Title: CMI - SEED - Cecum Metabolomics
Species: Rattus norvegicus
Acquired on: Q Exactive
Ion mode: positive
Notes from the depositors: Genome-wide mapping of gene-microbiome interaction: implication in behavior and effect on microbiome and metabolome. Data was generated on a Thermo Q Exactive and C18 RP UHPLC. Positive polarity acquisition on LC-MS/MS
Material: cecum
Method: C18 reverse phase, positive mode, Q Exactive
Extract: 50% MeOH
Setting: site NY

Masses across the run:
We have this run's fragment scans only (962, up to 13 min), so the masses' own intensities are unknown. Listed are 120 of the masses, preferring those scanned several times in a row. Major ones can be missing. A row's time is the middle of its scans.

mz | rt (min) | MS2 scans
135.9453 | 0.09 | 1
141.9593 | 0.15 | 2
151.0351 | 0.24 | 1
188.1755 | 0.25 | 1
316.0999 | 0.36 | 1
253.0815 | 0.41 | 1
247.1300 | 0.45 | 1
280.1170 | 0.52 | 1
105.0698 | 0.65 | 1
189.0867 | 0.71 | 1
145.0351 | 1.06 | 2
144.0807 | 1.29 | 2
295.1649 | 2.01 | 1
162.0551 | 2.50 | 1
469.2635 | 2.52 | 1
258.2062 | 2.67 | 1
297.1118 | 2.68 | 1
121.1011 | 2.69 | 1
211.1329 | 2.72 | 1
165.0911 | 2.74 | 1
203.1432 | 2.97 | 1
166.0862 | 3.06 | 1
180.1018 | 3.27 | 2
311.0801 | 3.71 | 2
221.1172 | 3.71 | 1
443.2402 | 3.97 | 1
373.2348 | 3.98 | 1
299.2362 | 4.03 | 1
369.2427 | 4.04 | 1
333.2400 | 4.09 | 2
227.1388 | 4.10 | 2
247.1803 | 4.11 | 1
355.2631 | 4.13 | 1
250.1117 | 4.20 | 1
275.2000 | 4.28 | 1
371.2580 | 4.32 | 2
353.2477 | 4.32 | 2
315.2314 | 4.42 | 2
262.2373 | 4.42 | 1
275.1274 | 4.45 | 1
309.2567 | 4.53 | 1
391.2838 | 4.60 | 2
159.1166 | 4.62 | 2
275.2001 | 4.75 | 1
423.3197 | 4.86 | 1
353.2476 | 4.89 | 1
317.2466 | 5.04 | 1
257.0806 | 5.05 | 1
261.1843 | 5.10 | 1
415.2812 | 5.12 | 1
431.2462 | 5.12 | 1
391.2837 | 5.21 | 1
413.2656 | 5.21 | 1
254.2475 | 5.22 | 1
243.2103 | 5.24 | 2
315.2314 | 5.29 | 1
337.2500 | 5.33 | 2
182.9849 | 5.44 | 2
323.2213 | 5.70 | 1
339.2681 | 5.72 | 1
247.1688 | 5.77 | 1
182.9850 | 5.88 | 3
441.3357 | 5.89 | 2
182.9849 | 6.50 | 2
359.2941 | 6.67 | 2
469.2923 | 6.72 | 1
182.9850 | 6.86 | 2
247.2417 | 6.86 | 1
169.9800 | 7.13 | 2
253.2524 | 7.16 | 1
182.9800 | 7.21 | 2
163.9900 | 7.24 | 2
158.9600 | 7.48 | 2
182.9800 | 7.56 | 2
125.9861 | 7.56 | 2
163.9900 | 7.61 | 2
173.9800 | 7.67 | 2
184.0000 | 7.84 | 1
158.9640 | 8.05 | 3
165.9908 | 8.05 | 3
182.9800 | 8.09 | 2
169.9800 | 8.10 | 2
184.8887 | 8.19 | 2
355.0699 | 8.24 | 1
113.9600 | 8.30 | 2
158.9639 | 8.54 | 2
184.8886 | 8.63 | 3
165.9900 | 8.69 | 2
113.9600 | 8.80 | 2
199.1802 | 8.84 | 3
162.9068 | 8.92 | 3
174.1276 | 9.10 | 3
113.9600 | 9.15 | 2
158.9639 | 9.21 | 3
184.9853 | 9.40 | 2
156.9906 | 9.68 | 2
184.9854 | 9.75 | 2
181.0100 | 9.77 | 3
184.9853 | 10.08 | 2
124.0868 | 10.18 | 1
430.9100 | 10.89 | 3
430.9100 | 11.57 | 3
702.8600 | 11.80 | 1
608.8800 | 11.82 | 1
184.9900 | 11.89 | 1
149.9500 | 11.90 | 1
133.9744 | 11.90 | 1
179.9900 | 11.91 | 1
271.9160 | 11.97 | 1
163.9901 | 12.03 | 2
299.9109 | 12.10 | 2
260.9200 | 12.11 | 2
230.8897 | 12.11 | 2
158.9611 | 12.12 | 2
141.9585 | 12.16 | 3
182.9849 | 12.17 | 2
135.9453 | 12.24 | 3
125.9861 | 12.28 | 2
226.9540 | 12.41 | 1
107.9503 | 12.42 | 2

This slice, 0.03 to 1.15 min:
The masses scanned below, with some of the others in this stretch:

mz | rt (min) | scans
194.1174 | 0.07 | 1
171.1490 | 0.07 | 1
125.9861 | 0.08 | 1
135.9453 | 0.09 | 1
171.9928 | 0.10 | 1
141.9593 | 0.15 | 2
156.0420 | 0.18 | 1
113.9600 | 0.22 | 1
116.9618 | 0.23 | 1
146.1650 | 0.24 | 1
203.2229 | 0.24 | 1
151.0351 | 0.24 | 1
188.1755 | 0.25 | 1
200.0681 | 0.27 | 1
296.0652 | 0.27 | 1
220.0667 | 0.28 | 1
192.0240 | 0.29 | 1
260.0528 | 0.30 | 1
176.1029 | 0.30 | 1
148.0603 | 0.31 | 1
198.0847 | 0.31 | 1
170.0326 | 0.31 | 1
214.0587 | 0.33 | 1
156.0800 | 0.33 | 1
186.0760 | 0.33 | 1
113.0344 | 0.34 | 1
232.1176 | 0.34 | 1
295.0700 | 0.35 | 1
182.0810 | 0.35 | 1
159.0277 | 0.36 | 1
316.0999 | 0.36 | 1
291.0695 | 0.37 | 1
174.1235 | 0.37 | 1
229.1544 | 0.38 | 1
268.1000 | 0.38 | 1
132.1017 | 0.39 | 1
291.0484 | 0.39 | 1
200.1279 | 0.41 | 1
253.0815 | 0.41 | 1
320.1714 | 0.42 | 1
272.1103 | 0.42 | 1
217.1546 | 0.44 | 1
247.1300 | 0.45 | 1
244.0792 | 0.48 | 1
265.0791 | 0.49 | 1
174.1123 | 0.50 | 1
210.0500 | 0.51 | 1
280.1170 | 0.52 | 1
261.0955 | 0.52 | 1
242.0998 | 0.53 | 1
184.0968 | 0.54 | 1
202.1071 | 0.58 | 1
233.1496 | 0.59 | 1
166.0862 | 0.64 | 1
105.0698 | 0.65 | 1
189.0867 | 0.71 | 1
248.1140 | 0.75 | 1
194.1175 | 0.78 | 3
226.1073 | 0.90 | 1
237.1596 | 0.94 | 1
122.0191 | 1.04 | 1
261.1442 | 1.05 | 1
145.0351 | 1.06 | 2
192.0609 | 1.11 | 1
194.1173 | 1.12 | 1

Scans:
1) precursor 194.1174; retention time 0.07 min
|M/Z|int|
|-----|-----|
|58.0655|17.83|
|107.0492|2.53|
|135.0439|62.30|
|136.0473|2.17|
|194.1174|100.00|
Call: [M]+ of C11H16NO2; best candidate, uncertain: (4-carboxyphenyl)methyl-trimethylazanium, C[N+](C)(C)Cc1ccc(C(=O)O)cc1.
Assigned peaks: 58.0655 C3H8N+; 107.0492 C7H7O+ (loss of C4H9NO); 135.0439 C8H7O2+ (loss of C3H9N); 194.1174 precursor
Possible structures for C11H16NO2 [M]+ (probability): (4-carboxyphenyl)methyl-trimethylazanium, C[N+](C)(C)Cc1ccc(C(=O)O)cc1 (58%); (3-carboxyphenyl)methyl-trimethylazanium, C[N+](C)(C)Cc1cccc(C(=O)O)c1 (6%); not listed (36%)

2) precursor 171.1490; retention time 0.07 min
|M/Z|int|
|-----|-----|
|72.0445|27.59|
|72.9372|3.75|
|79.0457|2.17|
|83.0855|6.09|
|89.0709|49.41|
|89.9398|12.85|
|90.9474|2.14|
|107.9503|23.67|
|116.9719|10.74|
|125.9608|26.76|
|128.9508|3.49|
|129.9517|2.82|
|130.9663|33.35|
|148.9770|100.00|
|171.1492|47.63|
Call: Best ion formula, uncertain: C9H19N2O+. Much of the strong signal is not assigned to this ion.

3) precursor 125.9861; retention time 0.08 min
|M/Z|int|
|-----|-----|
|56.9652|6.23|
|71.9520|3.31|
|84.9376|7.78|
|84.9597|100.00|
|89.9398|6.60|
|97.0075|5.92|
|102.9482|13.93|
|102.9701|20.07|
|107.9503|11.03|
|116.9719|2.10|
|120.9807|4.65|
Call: Reads as inorganic or metal-containing ion.

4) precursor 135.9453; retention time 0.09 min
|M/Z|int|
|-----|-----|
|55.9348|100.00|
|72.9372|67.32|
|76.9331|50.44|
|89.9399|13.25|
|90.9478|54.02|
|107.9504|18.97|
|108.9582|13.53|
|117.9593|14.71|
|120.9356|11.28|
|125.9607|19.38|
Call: Reads as inorganic or metal-containing ion.

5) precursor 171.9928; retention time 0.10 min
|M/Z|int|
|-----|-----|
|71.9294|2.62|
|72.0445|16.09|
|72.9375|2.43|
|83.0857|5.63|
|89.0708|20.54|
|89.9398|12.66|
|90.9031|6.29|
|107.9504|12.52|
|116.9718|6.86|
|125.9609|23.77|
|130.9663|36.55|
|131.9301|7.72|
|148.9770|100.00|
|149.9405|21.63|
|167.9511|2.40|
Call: Reads as inorganic or metal-containing ion.

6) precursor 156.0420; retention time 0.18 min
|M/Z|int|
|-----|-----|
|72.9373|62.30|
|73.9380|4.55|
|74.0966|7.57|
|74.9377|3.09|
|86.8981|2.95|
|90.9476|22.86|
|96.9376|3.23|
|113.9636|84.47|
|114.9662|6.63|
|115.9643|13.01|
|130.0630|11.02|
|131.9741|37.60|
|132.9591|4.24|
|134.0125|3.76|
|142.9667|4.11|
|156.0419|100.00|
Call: Reads as inorganic or metal-containing ion. This scan alone may not settle the call.

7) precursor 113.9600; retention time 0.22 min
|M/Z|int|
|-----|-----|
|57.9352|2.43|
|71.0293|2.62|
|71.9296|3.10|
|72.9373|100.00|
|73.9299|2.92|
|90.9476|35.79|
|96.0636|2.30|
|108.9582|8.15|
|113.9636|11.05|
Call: Reads as inorganic or metal-containing ion.

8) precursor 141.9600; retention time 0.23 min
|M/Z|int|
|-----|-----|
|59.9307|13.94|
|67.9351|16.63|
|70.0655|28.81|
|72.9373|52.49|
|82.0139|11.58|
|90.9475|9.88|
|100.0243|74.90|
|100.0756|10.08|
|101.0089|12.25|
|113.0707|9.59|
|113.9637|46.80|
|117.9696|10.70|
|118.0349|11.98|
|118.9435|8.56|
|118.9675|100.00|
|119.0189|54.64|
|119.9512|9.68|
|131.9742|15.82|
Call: No annotation.

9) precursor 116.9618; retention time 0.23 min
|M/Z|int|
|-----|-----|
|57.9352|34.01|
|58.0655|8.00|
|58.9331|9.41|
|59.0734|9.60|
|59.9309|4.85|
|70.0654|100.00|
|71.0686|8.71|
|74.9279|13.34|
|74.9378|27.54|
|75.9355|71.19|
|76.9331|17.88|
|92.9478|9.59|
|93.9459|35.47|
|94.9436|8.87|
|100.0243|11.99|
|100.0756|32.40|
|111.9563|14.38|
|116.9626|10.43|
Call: Reads as inorganic or metal-containing ion. This scan alone may not settle the call.

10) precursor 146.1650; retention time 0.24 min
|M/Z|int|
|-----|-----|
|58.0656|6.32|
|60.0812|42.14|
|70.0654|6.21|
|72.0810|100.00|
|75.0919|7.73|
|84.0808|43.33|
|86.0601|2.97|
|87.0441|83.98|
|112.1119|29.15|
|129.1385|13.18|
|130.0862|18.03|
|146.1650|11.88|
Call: Likely spermidine, NCCCCNCCCN (C7H19N3, [M+H]+).

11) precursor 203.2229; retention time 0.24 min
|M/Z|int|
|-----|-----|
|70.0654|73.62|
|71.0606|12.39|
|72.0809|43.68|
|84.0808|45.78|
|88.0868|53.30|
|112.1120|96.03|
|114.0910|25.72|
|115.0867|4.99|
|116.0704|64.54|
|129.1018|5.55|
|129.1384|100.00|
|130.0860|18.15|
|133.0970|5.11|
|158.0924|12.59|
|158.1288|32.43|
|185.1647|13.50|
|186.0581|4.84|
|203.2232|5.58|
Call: Likely Spermine, NCCCNCCCCNCCCN (C10H26N4, [M+H]+). Likely class: Organonitrogen compounds.
Assigned peaks: 70.0654 C4H8N+; 71.0606 C3H7N2+; 72.0809 C4H10N+; 84.0808 C5H10N+; 88.0868 C3H10N3+; 129.1384 C7H17N2+ (piece *CCCCNCCCN); 203.2232 precursor
Possible structures for C10H26N4 [M+H]+ (probability): Spermine, NCCCNCCCCNCCCN (83%); not listed (17%)

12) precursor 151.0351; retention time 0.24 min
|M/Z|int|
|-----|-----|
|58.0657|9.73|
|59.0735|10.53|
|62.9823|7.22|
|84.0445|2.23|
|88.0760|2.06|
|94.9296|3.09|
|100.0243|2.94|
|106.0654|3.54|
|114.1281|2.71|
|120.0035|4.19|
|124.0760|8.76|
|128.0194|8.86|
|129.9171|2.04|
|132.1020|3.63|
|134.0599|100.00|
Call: Probably not a sample metabolite as such: magnesium adduct ion, MgC5H7N2O2+. This scan alone may not settle the call.

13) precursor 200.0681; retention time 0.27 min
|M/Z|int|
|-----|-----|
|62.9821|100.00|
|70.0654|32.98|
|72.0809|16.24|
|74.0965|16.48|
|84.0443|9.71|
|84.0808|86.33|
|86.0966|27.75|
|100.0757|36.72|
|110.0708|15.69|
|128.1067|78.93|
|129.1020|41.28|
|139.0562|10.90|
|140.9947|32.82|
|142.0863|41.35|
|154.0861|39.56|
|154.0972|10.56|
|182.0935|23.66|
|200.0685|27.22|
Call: C7H15KNO3+; most likely C7H15NO3 as [M+K]+. No structure assigned. This ion alone may not settle the call.
Assigned peaks: 70.0654 C4H8N+; 72.0809 C4H10N+; 74.0965 C4H12N+; 84.0443 C4H6NO+; 84.0808 C5H10N+; 86.0966 C5H12N+; 100.0757 C5H10NO+ (loss of C2H5KO2); 140.9947 C4H6KO3+ (loss of C3H9N); 142.0863 C7H12NO2+; 200.0685 precursor

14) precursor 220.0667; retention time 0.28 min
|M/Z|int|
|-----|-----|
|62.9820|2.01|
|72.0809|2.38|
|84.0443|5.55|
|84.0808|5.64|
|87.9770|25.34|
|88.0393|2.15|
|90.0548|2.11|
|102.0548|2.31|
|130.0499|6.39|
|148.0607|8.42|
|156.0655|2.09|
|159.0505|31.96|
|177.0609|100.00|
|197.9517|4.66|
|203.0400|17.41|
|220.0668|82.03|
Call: Neutral losses: NH3 to 203.0400, HNCO to 177.0609.

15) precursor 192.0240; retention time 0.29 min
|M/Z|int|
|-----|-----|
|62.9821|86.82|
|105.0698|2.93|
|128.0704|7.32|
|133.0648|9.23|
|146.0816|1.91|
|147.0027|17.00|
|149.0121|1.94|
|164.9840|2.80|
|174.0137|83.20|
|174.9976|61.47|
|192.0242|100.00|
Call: Neutral losses: NH3 to 174.9976, H2O to 174.0137, CH3NO to 147.0027, C5H7NO3 to 62.9821.

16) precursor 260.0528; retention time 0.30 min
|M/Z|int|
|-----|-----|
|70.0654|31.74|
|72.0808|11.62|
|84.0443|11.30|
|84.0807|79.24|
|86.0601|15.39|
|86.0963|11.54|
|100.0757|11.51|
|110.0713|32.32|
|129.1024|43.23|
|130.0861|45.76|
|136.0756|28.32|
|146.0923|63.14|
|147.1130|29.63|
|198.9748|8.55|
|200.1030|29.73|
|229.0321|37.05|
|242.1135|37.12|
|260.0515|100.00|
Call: The ion is C11H11NNaO5+. This ion alone may not settle the call.

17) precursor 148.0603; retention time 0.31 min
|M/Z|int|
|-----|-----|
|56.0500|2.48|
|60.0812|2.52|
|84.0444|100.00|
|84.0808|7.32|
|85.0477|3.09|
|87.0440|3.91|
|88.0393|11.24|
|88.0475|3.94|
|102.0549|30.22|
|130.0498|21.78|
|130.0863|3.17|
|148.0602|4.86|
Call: C5H9NO4, seen as [M+H]+. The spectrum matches glutamic acid, C(N)(CCC(=O)O)C(=O)O (MSI level 2). No standard was run, so an isomer is possible. Compound class: Organic acids and derivatives / Carboxylic acids and derivatives.
Assigned peaks: 56.0500 C3H6N+ (loss of C2H4O4); 84.0444 C4H6NO+ (loss of CH2O2 + H2O); 102.0549 C4H8NO2+ (loss of CH2O2); 130.0498 C5H8NO3+ (loss of H2O); 148.0602 precursor

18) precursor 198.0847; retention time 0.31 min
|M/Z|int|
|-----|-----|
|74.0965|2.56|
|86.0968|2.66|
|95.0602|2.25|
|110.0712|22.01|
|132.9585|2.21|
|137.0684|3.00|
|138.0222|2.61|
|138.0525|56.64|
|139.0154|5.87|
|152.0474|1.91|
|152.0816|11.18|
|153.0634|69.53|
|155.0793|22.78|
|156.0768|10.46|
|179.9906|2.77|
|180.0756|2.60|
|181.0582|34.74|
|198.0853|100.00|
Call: Formula C6H13N3O3, ion [M+Na]+. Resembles Citrulline (NC(=O)NCCCC(N)C(=O)O) but not peak for peak; possibly an isomer.
Assigned peaks: 137.0684 C5H10N2NaO+ (loss of CH3NO2); 138.0525 C5H9NNaO2+ (loss of CH4N2O); 153.0634 C5H10N2NaO2+ (loss of CH3NO); 155.0793 C5H12N2NaO2+ (loss of HNCO); 181.0582 C6H10N2NaO3+ (loss of NH3); 198.0853 precursor

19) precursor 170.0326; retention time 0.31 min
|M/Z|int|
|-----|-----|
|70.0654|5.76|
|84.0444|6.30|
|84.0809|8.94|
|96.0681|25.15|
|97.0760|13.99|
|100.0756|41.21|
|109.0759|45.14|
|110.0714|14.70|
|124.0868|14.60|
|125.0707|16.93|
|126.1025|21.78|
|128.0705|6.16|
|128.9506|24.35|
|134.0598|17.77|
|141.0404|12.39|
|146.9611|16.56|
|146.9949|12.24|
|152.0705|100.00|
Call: Reads as inorganic or metal-containing ion. This scan alone may not settle the call.

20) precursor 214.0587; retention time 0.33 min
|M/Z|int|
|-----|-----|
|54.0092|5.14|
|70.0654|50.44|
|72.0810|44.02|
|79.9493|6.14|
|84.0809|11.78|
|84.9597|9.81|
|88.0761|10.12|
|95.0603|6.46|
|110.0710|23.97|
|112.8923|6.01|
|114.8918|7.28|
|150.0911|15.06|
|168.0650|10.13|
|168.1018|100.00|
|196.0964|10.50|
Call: Elutes with scan 18, and the two masses fit one molecule, C6H13N3O3, as [M+Na]+ there and [M+K]+ here. So this ion is probably C6H13KN3O3+.
Assigned peaks: 70.0654 C4H8N+; 72.0810 C4H10N+; 84.0809 C5H10N+; 88.0761 C4H10NO+; 95.0603 C5H7N2+; 110.0710 C5H8N3+
Possible structures for C6H13N3O3 [M+K]+ (probability): Citrulline, NC(=O)NCCCC(N)C(=O)O (14%); not listed (86%)

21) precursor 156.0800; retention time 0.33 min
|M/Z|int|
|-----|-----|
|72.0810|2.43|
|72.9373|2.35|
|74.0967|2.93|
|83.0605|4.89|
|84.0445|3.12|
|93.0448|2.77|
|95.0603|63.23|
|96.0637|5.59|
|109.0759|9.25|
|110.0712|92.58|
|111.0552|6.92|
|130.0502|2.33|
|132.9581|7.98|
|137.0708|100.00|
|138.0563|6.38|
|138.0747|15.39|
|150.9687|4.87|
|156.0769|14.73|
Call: Not annotated.

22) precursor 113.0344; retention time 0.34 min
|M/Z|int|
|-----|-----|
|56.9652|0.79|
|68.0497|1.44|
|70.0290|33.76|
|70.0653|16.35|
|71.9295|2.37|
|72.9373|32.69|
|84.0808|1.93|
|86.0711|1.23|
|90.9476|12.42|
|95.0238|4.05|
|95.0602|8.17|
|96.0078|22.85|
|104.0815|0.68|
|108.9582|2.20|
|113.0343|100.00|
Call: Likely Uracil, O=c1cc[nH]c(=O)[nH]1 (C4H4N2O2, [M+H]+).

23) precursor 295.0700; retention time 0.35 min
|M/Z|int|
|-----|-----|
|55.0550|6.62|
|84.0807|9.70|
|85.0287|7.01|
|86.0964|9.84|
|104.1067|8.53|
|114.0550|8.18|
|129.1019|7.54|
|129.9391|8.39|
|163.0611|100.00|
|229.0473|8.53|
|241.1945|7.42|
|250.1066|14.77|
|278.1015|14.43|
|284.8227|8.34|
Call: Formula candidates: C8H15N4O6S+, score 0.30; C11H12ClN6O2+, score 0.13. By mass alone: 129.1019 C6H13N2O+, 114.0550 C5H8NO2+, 104.1067 C5H14NO+, 86.0964 C5H12N+, 85.0287 C4H5O2+, 84.0807 C5H10N+.

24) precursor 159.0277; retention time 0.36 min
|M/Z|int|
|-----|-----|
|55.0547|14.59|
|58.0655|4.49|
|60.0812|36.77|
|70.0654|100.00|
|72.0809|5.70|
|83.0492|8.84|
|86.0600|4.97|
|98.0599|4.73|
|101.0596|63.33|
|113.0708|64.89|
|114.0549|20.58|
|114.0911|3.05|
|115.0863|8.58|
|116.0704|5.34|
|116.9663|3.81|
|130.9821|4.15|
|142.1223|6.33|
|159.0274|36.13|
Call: Best ion formula, uncertain: C5H4N4NaO+. May be an in-source fragment. Much of the strong signal is not assigned to this ion.

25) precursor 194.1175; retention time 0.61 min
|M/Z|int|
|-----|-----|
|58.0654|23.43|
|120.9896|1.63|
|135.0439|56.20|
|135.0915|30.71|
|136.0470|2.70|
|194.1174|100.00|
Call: C11H16NO2+; most likely C11H15NO2 as [M+H]+. No structure assigned.
Assigned peaks: 58.0654 C3H8N+; 135.0439 C8H7O2+ (loss of C3H9N); 194.1174 precursor
Possible structures for C11H15NO2 [M+H]+ (probability): 1,3-Benzodioxolylbutanamine, CCC(N)Cc1ccc2c(c1)OCO2 (22%); 3-[[ethyl(methyl)amino]methyl]benzoic acid, CCN(C)Cc1cccc(C(=O)O)c1 (3%); CNC(C)Cc1cccc(C(=O)O)c1 (in silico) (3%); not listed (72%)

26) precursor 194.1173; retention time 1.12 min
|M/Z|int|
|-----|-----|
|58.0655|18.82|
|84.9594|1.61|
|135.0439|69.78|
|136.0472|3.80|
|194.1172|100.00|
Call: C11H16NO2+; most likely C11H15NO2 as [M+H]+. No structure assigned.
Assigned peaks: 58.0655 C3H8N+; 135.0439 C8H7O2+ (loss of C3H9N); 194.1172 precursor
Possible structures for C11H15NO2 [M+H]+ (probability): 1,3-Benzodioxolylbutanamine, CCC(N)Cc1ccc2c(c1)OCO2 (21%); 3-[[ethyl(methyl)amino]methyl]benzoic acid, CCN(C)Cc1cccc(C(=O)O)c1 (4%); not listed (75%)

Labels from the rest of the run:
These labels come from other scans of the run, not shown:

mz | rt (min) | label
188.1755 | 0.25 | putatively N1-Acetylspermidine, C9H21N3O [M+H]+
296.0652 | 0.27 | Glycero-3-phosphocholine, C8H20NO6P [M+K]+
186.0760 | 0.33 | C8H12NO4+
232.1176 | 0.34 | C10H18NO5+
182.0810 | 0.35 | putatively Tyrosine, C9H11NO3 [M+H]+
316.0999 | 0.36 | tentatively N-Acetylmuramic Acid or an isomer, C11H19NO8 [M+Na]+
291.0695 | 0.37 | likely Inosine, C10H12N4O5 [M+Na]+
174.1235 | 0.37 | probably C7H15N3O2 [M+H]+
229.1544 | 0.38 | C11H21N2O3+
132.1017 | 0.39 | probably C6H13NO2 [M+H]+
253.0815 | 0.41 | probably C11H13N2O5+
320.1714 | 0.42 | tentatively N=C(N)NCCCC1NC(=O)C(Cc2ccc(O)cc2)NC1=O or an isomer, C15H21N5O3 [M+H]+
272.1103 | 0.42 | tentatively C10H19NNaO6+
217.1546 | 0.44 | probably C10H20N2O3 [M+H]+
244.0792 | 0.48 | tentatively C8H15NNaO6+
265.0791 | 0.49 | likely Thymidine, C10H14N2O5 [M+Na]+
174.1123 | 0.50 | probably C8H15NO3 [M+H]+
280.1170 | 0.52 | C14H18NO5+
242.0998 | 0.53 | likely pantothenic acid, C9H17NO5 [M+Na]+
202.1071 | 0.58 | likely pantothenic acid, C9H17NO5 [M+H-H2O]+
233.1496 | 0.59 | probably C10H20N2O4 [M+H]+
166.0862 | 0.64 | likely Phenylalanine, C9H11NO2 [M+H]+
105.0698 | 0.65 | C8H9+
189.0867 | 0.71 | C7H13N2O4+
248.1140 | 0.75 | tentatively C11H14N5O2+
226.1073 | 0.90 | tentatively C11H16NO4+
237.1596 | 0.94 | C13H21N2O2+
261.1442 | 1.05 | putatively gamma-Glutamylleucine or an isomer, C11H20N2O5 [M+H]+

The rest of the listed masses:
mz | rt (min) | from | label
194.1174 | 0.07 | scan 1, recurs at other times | tentatively (4-carboxyphenyl)methyl-trimethylazanium, C11H16NO2 [M]+, usually a lab contaminant (perhaps background, or a peak's tail)
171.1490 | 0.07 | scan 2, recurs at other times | tentatively C9H19N2O+ (the spectrum may be mixed) (perhaps background, or a peak's tail)
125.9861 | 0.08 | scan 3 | probably an inorganic or metal-containing ion
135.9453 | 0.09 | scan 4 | probably an inorganic or metal-containing ion
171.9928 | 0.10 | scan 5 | probably an inorganic or metal-containing ion
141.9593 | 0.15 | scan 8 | unlabelled
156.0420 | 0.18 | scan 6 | probably an inorganic or metal-containing ion
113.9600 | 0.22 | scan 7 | probably an inorganic or metal-containing ion
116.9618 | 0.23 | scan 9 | probably an inorganic or metal-containing ion
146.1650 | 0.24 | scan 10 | likely spermidine, C7H19N3 [M+H]+
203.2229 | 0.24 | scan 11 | likely Spermine, C10H26N4 [M+H]+
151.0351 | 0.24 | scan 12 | probably a magnesium adduct ion
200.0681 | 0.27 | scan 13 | probably C7H15NO3 [M+K]+
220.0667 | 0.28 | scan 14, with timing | probably [M+2Na-H]+ of the molecule that gives 198.0847 (tentatively Citrulline or an isomer)
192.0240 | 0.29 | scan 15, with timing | probably [M+2Na-H]+ of the molecule that gives 148.0603 (putatively glutamic acid)
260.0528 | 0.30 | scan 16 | probably C11H11NNaO5+
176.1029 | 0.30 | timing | probably [M+H]+ of the molecule that gives 198.0847 (tentatively Citrulline or an isomer)
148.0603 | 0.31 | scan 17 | putatively glutamic acid, C5H9NO4 [M+H]+
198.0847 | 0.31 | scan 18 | tentatively Citrulline or an isomer, C6H13N3O3 [M+Na]+
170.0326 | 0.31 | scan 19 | probably an inorganic or metal-containing ion
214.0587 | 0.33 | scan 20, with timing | probably [M+K]+ of the molecule that gives 198.0847 (tentatively Citrulline or an isomer)
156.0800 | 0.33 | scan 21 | unlabelled
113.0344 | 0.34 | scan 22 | likely Uracil, C4H4N2O2 [M+H]+
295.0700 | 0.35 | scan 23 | unlabelled
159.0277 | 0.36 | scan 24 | tentatively C5H4N4NaO+ (the spectrum may be mixed)
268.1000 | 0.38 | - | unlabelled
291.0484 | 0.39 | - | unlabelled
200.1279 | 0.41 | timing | probably [M+H-NH3]+ of the molecule that gives 217.1546 (C10H20N2O3)
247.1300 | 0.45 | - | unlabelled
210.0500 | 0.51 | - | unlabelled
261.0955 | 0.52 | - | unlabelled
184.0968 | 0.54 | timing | probably [M+H-2H2O]+ of the molecule that gives 202.1071 (likely pantothenic acid)
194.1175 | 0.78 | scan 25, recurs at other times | probably C11H15NO2 [M+H]+ (perhaps background, or a peak's tail)
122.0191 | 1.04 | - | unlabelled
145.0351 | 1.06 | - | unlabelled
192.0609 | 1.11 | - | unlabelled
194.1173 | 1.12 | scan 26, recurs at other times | probably C11H15NO2 [M+H]+ (perhaps background, or a peak's tail)

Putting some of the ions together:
- At 0.31 min, 2 masses probably come from one molecule, putatively glutamic acid (C5H9NO4): 148.0603 [M+H]+ and 192.0240 [M+2Na-H]+.
- At 0.31 min, 4 masses probably come from one molecule, tentatively Citrulline or an isomer (C6H13N3O3): 198.0847 [M+Na]+, 176.1029 [M+H]+, 214.0587 [M+K]+ and 220.0667 [M+2Na-H]+.
- At 0.44 min, 2 masses probably come from one molecule, C10H20N2O3: 217.1546 [M+H]+ and 200.1279 [M+H-NH3]+.
- At 0.58 min, 2 masses probably come from one molecule, likely pantothenic acid (C9H17NO5): 202.1071 [M+H-H2O]+ and 184.0968 [M+H-2H2O]+.